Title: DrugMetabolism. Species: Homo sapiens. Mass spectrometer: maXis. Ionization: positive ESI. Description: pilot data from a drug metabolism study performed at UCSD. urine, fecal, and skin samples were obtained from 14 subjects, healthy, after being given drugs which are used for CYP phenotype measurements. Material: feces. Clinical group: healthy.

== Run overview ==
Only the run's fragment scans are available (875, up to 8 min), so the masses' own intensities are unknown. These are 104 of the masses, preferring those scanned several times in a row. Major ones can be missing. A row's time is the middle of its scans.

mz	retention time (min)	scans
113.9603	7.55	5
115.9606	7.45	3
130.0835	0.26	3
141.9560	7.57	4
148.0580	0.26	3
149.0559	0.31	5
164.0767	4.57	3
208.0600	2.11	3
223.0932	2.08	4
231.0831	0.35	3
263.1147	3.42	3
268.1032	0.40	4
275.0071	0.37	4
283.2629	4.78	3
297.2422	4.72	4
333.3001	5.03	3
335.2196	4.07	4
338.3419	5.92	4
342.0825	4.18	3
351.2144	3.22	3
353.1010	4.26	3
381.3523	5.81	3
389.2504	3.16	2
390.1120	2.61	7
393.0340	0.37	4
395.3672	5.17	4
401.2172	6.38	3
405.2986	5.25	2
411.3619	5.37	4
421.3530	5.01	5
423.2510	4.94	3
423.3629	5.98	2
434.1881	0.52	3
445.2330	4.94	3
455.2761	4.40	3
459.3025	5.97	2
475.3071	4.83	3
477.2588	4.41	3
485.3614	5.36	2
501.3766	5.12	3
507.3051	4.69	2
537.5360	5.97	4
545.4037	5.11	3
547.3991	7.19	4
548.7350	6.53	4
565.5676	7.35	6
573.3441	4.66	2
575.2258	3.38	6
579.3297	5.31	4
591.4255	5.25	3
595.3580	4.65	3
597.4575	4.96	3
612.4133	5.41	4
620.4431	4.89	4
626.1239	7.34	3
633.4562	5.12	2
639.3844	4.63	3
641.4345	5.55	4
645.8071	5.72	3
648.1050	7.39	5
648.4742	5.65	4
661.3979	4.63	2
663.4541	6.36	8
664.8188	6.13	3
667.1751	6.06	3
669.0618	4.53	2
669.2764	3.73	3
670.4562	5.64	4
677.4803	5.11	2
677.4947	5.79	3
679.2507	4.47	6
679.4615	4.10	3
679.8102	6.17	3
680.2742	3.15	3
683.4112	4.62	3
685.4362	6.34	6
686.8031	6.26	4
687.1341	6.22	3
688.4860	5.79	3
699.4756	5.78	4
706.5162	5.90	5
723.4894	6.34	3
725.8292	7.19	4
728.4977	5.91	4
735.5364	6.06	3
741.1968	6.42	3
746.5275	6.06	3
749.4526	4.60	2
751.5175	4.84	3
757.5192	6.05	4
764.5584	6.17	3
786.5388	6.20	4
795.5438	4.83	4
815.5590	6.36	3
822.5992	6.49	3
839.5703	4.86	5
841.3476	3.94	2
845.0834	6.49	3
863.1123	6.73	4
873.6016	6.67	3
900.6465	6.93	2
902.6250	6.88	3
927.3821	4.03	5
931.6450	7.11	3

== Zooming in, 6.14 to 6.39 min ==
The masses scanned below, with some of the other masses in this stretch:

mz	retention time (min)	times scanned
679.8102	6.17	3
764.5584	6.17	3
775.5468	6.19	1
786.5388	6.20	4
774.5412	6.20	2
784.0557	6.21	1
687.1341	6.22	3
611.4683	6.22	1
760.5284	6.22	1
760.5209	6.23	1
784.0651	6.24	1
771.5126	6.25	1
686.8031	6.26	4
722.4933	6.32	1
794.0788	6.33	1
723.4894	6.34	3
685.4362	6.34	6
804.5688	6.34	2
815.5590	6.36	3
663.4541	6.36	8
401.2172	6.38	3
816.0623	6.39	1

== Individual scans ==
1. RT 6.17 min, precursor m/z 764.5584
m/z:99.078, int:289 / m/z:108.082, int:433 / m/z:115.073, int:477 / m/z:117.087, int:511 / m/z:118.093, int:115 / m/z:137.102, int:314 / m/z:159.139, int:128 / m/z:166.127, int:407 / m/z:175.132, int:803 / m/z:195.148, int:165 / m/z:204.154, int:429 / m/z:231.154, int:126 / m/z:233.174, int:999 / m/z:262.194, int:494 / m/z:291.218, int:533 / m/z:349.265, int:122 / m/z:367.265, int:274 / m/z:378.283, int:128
Tentatively the lipid HexCer 36:2;O3 (C42H79NO9, [M+Na]+). Another ion of the same compound would help confirm this.
Fragment ions:
108.082: C7H10N+
159.139: C9H19O2+
175.132: C9H19O3+
233.174: C12H25O4+
378.283: C19H40NO6+

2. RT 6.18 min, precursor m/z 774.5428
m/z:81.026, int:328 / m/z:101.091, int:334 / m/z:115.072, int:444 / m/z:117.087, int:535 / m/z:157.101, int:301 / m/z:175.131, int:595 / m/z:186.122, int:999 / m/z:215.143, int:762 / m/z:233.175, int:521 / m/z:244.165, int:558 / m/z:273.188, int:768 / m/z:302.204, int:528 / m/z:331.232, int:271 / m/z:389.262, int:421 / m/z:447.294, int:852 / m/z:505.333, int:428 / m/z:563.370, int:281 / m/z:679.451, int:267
Tentative composition C45H77NO7P+. Another ion of the same compound would help confirm this.

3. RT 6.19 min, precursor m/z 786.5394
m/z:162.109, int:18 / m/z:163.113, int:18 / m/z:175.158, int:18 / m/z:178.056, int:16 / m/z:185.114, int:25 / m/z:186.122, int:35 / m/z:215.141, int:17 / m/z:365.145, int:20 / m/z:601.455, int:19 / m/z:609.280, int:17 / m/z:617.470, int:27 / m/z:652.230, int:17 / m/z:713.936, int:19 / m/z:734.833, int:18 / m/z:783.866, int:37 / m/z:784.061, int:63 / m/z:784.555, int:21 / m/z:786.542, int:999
Elutes with scan 1, and together they fit one molecule, C42H79NO9, as [M+Na]+ there and [M+2Na-H]+ here. From this scan alone: Tentative composition C46H77NO7P+. Another ion of the same compound would help confirm this.

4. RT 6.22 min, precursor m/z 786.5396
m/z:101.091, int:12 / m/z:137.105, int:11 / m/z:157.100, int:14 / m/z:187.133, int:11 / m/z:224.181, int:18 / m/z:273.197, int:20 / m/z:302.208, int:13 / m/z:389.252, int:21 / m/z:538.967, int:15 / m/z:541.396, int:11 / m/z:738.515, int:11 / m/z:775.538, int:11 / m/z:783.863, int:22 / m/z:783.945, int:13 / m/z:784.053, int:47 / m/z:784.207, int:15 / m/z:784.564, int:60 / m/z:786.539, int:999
Elutes with scan 1, and the two masses fit one molecule, C42H79NO9, as [M+Na]+ there and [M+2Na-H]+ here. Without that clue: Tentative composition C46H77NO7P+. Another ion of the same compound would help confirm this.

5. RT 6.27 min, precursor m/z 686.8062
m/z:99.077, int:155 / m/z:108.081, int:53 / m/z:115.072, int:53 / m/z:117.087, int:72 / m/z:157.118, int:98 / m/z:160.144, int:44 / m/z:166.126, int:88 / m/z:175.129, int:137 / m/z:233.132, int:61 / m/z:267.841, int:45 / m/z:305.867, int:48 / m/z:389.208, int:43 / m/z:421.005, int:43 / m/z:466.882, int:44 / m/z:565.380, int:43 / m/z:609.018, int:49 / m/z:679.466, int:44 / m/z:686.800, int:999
Small ions: 160.144 C7H18N3O+, 108.081 C7H10N+. No confident formula. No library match.

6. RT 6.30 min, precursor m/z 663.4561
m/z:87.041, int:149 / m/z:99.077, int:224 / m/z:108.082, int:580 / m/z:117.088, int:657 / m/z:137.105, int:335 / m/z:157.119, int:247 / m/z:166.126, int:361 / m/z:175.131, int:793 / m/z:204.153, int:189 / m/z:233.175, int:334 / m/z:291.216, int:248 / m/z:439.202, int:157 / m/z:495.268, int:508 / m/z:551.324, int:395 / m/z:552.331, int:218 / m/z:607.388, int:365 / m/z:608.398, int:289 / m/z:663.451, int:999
Ion formula C42H64O4P+; adduct and structure open. A better scan would help confirm this. Much of the strong signal is not assigned to this ion.

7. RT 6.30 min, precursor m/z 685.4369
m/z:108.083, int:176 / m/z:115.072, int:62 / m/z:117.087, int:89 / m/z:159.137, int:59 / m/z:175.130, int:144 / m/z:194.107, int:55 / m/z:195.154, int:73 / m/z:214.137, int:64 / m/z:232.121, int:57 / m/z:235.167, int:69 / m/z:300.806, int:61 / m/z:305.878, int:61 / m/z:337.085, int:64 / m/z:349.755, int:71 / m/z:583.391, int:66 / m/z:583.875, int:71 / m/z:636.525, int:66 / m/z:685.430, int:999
Ion formula C42H63NaO4P+; adduct and structure open. Another ion of the same compound would help confirm this.

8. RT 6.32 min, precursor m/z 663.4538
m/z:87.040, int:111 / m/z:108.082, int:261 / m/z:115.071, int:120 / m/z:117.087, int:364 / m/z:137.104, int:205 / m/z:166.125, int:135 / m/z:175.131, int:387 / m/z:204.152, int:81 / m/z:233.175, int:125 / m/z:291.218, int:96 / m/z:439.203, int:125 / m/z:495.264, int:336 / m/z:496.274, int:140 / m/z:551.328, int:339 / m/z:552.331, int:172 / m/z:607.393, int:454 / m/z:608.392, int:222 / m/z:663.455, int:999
Ion formula C42H64O4P+; adduct and structure open. A better scan would help confirm this.

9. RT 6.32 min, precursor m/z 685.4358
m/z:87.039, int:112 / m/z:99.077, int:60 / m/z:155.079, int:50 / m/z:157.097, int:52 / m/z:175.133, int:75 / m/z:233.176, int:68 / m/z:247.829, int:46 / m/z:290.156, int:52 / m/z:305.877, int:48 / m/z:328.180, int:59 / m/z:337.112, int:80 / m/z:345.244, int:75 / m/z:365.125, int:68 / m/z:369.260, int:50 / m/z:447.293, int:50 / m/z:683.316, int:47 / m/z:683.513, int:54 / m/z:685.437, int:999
Ion formula C42H63NaO4P+; adduct and structure open. Another ion of the same compound would help confirm this.

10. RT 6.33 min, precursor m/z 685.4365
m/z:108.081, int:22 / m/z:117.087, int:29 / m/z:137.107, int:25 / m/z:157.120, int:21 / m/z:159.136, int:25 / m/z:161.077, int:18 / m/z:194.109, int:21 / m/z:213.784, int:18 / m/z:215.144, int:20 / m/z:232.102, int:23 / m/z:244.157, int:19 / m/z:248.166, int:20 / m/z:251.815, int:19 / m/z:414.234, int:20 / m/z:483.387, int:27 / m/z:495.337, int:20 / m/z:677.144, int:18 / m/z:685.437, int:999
Ion formula C42H63NaO4P+; adduct and structure open. Another ion of the same compound would help confirm this.

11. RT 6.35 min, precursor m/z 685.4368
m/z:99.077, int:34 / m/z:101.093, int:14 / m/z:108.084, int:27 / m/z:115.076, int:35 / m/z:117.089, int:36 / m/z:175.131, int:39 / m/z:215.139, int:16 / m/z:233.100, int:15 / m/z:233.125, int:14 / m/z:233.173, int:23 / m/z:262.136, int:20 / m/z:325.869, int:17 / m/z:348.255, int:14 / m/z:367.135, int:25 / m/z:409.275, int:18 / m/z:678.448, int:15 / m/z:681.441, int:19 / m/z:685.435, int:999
Ion formula C42H63NaO4P+; adduct and structure open. Another ion of the same compound would help confirm this.

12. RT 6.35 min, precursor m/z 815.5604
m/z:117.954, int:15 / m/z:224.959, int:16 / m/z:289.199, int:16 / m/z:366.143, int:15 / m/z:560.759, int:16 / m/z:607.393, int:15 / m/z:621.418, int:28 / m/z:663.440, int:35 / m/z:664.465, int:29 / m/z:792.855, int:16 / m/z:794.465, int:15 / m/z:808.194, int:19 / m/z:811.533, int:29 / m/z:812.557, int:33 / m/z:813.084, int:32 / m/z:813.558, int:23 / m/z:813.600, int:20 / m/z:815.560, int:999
Tentative composition C46H81NaO8P+. Another ion of the same compound would help confirm this.

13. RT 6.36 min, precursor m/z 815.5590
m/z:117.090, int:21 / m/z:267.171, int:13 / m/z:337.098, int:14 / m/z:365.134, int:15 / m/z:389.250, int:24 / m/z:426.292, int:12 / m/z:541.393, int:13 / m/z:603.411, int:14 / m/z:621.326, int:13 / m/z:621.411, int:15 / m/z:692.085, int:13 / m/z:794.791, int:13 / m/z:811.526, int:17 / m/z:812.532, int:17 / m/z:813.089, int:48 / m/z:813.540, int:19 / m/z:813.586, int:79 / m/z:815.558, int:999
Tentative composition C46H81NaO8P+. Another ion of the same compound would help confirm this.

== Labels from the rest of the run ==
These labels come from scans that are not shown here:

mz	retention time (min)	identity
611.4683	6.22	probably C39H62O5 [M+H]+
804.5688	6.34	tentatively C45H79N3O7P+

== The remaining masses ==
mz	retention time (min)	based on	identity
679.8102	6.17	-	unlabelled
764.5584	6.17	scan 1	tentatively HexCer 36:2;O3, C42H79NO9 [M+Na]+
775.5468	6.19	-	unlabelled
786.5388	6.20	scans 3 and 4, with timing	tentatively C46H77NO7P+, though it may just be [M+2Na-H]+ of the molecule that gives 764.5584 (tentatively HexCer 36:2;O3)
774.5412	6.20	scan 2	tentatively C45H77NO7P+
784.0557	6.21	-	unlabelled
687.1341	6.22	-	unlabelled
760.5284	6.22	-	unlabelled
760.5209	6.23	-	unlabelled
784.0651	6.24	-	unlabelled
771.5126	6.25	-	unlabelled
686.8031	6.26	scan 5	unlabelled
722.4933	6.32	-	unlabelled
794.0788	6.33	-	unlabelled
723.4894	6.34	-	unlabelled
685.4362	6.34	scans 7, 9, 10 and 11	probably C42H63NaO4P+
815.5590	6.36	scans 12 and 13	tentatively C46H81NaO8P+
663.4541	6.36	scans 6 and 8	probably C42H64O4P+ (the spectrum may be mixed)
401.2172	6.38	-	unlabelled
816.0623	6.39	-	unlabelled